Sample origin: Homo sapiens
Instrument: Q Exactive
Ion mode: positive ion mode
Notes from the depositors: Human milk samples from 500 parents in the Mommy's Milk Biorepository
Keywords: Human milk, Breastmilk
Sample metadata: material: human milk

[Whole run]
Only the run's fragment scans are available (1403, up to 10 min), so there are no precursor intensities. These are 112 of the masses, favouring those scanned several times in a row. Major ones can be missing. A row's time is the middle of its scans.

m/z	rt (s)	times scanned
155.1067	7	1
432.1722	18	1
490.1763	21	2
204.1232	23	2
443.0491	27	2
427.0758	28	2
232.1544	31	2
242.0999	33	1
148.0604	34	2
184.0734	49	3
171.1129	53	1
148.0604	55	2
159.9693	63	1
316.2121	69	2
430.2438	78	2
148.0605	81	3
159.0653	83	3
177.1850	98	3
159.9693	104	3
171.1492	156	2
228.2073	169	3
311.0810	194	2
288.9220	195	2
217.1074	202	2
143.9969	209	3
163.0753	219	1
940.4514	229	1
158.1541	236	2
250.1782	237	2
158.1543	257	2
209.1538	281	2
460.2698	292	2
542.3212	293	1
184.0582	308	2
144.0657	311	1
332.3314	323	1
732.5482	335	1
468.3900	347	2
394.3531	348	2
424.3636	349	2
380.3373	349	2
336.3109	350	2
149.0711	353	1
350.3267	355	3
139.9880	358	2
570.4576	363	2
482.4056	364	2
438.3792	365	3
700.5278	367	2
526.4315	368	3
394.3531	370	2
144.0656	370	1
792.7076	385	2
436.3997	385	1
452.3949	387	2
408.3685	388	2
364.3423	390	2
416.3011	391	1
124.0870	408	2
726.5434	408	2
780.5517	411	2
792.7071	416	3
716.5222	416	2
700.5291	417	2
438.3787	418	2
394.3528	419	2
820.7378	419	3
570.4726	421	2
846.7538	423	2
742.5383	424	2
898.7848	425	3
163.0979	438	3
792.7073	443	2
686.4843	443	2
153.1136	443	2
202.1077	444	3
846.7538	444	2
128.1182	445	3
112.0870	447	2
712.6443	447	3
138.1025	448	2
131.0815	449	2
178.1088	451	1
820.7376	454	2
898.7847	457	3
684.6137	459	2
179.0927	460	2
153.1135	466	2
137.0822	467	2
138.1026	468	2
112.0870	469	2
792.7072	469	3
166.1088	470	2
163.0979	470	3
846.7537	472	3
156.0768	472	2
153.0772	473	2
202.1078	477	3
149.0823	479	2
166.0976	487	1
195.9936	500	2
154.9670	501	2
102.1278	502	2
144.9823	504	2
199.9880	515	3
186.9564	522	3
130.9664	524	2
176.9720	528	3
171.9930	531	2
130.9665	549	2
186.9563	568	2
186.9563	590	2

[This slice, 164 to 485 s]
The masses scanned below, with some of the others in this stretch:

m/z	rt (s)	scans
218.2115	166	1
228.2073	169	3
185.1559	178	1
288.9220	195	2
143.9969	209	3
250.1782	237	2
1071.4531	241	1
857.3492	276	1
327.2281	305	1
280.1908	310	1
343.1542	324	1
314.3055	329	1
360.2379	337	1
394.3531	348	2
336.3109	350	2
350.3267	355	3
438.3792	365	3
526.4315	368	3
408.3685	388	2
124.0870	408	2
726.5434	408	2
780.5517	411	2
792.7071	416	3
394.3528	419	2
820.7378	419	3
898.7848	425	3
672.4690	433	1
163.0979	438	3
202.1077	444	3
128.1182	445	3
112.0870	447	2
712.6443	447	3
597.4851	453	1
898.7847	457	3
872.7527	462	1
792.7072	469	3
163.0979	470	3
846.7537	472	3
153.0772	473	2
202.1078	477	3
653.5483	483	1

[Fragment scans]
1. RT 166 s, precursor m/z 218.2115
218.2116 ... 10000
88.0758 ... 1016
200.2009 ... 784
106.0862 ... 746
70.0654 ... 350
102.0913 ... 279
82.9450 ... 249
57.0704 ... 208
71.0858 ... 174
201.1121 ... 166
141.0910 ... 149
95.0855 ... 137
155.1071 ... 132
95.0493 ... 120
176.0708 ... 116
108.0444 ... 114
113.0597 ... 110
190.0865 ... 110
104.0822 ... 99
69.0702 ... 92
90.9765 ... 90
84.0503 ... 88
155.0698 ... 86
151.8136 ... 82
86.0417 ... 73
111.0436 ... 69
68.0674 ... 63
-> Composition C12H28NO2+; not identified further. Class: Organonitrogen compounds.
Peaks: 218.2116 precursor; 200.2009 C12H26NO+ loss of H2O; 106.0862 C4H12NO2+ loss of C8H16; 102.0913 C5H12NO+ loss of C7H16O; 95.0855 C7H11+; 88.0758 C4H10NO+ loss of C8H18O; 71.0858 C5H11+ loss of C7H17NO2; 70.0654 C4H8N+; 69.0702 C5H9+; 57.0704 C4H9+ loss of C8H19NO2

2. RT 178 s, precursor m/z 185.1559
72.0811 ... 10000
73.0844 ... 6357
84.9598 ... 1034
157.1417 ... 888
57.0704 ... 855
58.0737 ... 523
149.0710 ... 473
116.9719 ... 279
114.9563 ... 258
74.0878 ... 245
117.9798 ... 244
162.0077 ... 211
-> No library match. No confident formula. Low-mass fragments fit 57.0704 C4H9+.

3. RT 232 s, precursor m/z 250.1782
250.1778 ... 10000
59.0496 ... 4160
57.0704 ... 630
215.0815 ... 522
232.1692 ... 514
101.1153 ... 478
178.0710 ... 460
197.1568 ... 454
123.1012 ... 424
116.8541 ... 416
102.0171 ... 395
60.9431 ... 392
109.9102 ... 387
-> Composition C13H25NNaO2+; not identified further. Another ion of the same compound would help confirm this.
Peaks: 250.1778 precursor; 59.0496 C3H7O+ loss of C10H18NNaO; 57.0704 C4H9+ loss of C9H16NNaO2

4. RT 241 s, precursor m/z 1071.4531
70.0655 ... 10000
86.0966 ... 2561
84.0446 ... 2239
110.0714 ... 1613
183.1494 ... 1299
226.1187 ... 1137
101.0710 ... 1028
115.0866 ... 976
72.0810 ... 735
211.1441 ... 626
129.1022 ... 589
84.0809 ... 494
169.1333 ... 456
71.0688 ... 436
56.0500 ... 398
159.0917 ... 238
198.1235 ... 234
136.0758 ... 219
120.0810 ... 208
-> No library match. No confident formula. Low-mass fragments fit 129.1022 C6H13N2O+, 115.0866 C5H11N2O+, 110.0714 C5H8N3+, 101.0710 C4H9N2O+, 86.0966 C5H12N+, 84.0446 C4H6NO+, 72.0810 C4H10N+, 70.0655 C4H8N+. Commonly read as 110.0714 (histidine immonium), 86.0966 (leucine or isoleucine immonium), 84.0446 (glutamate or glutamine fragment), though other structures fit.

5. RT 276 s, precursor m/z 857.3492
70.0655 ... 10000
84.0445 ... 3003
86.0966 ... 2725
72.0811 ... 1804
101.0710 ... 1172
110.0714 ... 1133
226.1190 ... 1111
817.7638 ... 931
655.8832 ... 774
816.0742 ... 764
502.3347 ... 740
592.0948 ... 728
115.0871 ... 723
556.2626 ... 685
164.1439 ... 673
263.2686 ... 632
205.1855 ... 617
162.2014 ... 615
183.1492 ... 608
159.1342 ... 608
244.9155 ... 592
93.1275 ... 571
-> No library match. No confident formula. Low-mass fragments fit 164.1439 C11H18N+, 115.0871 C5H11N2O+, 110.0714 C5H8N3+, 101.0710 C4H9N2O+, 86.0966 C5H12N+, 84.0445 C4H6NO+, 72.0811 C4H10N+, 70.0655 C4H8N+. Commonly read as 86.0966 (leucine or isoleucine immonium), 84.0445 (glutamate or glutamine fragment), 70.0655 (proline immonium), though other structures fit.

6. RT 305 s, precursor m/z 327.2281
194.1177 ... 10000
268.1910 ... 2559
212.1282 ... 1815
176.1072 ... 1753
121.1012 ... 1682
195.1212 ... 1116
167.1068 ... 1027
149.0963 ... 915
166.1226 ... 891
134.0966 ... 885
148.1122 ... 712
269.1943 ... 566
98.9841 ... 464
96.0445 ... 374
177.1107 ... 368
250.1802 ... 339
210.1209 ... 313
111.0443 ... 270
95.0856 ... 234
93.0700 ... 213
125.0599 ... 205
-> Ion C17H31N2O4+, likely [M+NH4]+ of C17H27NO4; structure open.
Peaks: 268.1910 C15H26NO3+ loss of C2H5NO; 212.1282 C11H18NO3+ loss of C6H13NO; 194.1177 C11H16NO2+ loss of C6H15NO2; 176.1072 C11H14NO+; 167.1068 C10H15O2+ loss of C7H16N2O2; 166.1226 C10H16NO+ loss of C7H15NO3; 149.0963 C10H13O+ loss of C7H18N2O3; 148.1122 C10H14N+ loss of C7H17NO4; 134.0966 C9H12N+ loss of C8H19NO4; 121.1012 C9H13+

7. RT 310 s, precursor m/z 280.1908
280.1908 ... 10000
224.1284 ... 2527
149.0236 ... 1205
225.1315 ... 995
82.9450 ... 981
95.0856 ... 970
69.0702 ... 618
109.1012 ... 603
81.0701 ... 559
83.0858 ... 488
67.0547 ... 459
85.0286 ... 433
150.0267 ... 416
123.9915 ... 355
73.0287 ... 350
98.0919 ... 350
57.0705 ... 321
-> Composition C16H26NO3+; not identified further.
Peaks: 280.1908 precursor; 224.1284 C12H18NO3+ loss of C4H8; 149.0236 C8H5O3+; 109.1012 C8H13+ loss of C8H13NO3; 95.0856 C7H11+ loss of C9H15NO3; 85.0286 C4H5O2+ loss of C12H21NO; 83.0858 C6H11+ loss of C10H15NO3; 81.0701 C6H9+ loss of C10H17NO3; 73.0287 C3H5O2+; 69.0702 C5H9+; 67.0547 C5H7+; 57.0705 C4H9+

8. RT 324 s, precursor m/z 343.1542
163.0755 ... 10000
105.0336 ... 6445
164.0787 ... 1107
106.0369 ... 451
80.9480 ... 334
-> Composition C20H23O5+; not identified further. Class: Benzene and substituted derivatives.
Peaks: 163.0755 C10H11O2+ loss of C10H12O3; 105.0336 C7H5O+

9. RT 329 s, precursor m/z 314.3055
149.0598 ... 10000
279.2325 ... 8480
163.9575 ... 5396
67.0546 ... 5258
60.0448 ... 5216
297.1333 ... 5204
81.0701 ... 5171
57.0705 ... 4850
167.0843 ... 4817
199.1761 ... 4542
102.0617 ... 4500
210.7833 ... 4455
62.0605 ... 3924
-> Ion formula probably C19H40NO2+.

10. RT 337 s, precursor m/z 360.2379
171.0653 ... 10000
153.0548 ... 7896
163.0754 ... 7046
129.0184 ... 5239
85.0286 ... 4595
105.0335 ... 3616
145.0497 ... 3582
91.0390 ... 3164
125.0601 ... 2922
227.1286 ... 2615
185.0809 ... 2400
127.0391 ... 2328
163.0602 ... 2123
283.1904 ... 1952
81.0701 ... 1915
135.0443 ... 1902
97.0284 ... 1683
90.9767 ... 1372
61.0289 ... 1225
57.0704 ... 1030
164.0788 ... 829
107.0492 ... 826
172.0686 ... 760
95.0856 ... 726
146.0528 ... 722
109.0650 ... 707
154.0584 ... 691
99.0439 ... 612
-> Ion formula probably C18H34NO6+.
Peaks: 283.1904 C16H27O4+ loss of C2H7NO2; 227.1286 C12H19O4+ loss of C6H15NO2; 185.0809 C9H13O4+ loss of C9H21NO2; 171.0653 C8H11O4+ loss of C10H23NO2; 163.0754 C10H11O2+; 163.0602 C6H11O5+ loss of C12H23NO; 153.0548 C8H9O3+; 145.0497 C6H9O4+; 135.0443 C8H7O2+; 129.0184 C5H5O4+; 127.0391 C6H7O3+; 125.0601 C7H9O2+; 109.0650 C7H9O+; 107.0492 C7H7O+; 105.0335 C7H5O+; 99.0439 C5H7O2+; 97.0284 C5H5O2+; 95.0856 C7H11+; 91.0390 C3H7O3+; 85.0286 C4H5O2+; 81.0701 C6H9+; 61.0289 C2H5O2+; 57.0704 C4H9+

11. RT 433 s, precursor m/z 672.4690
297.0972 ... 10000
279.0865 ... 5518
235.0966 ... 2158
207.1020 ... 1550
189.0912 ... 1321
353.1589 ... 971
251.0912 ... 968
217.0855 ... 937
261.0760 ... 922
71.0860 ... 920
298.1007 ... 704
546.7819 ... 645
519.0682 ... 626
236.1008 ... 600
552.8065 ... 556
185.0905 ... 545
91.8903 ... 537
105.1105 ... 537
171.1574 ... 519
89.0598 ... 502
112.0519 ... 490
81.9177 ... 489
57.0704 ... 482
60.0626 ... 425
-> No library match. No confident formula. Low-mass fragments fit 89.0598 C4H9O2+, 71.0860 C5H11+.

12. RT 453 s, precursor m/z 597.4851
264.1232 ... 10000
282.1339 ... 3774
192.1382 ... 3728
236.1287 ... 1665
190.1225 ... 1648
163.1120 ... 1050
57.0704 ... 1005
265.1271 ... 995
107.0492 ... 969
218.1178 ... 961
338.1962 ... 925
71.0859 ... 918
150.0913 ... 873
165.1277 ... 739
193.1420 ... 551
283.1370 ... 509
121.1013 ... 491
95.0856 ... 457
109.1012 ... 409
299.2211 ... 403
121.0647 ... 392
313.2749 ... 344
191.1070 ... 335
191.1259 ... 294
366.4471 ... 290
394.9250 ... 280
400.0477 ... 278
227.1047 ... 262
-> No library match. Ranked ion formulas (unconfirmed): C34H65N2O6+, score 0.11. Low-mass fragments fit 165.1277 C11H17O+, 163.1120 C11H15O+, 150.0913 C9H12NO+, 107.0492 C7H7O+, 71.0859 C5H11+.

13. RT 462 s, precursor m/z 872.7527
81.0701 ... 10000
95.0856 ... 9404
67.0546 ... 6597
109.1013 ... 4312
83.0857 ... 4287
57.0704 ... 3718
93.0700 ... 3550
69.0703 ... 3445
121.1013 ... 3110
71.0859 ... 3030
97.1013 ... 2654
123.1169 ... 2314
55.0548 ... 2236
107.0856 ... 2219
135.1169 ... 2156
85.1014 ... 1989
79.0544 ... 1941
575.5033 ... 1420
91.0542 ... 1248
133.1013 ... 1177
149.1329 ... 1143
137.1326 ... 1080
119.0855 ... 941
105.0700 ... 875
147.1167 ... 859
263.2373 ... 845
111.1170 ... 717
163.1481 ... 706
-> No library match. No confident formula. Low-mass fragments fit 163.1481 C12H19+, 149.1329 C11H17+, 147.1167 C11H15+, 137.1326 C10H17+, 135.1169 C10H15+, 133.1013 C10H13+, 123.1169 C9H15+, 121.1013 C9H13+, 119.0855 C9H11+, 111.1170 C8H15+, 109.1013 C8H13+, 107.0856 C8H11+, 105.0700 C8H9+, 97.1013 C7H13+, 95.0856 C7H11+, 93.0700 C7H9+, 91.0542 C7H7+, 85.1014 C6H13+, 83.0857 C6H11+, 81.0701 C6H9+, 79.0544 C6H7+, 71.0859 C5H11+, 69.0703 C5H9+, 67.0546 C5H7+, 57.0704 C4H9+.

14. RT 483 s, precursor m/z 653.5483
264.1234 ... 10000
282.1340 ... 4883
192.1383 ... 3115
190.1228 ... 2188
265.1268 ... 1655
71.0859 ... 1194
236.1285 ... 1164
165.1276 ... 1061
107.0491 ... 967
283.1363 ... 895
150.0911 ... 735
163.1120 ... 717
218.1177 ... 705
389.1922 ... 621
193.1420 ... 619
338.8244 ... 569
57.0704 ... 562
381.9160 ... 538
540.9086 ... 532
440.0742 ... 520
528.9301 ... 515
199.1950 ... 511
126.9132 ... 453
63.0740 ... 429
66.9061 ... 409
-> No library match. No confident formula. Low-mass fragments fit 165.1276 C11H17O+, 163.1120 C11H15O+, 150.0911 C9H12NO+, 107.0491 C7H7O+, 71.0859 C5H11+.

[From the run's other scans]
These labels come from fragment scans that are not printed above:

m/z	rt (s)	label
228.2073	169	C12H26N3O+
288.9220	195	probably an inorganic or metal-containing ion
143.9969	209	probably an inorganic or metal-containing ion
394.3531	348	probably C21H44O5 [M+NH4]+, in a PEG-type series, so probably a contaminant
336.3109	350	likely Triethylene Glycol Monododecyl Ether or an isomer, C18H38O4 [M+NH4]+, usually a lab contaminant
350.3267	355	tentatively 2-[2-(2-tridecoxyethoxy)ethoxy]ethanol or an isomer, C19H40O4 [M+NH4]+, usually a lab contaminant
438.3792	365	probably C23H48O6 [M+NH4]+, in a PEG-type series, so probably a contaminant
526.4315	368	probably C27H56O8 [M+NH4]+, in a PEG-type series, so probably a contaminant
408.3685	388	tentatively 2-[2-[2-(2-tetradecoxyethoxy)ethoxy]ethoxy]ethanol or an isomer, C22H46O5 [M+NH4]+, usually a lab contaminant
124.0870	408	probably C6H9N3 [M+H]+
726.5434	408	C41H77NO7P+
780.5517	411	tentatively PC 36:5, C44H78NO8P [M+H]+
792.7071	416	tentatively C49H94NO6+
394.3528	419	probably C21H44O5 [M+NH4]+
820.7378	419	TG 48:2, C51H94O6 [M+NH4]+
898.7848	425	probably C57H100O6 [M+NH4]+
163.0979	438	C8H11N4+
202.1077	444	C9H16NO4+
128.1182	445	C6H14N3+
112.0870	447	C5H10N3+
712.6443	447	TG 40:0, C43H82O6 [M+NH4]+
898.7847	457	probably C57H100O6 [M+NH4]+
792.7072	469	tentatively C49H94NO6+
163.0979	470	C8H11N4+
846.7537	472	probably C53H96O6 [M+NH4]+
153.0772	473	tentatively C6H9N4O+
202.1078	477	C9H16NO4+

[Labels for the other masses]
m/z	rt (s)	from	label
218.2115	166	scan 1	C12H28NO2+
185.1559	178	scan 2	unlabelled
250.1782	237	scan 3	probably C13H25NNaO2+
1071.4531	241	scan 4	unlabelled
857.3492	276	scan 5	unlabelled
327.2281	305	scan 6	probably C17H27NO4 [M+NH4]+
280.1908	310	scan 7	C16H26NO3+
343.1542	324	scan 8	C20H23O5+
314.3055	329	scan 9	tentatively C19H40NO2+
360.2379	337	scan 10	tentatively C18H34NO6+
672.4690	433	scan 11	unlabelled
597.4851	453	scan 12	unlabelled
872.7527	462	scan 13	unlabelled
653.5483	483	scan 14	unlabelled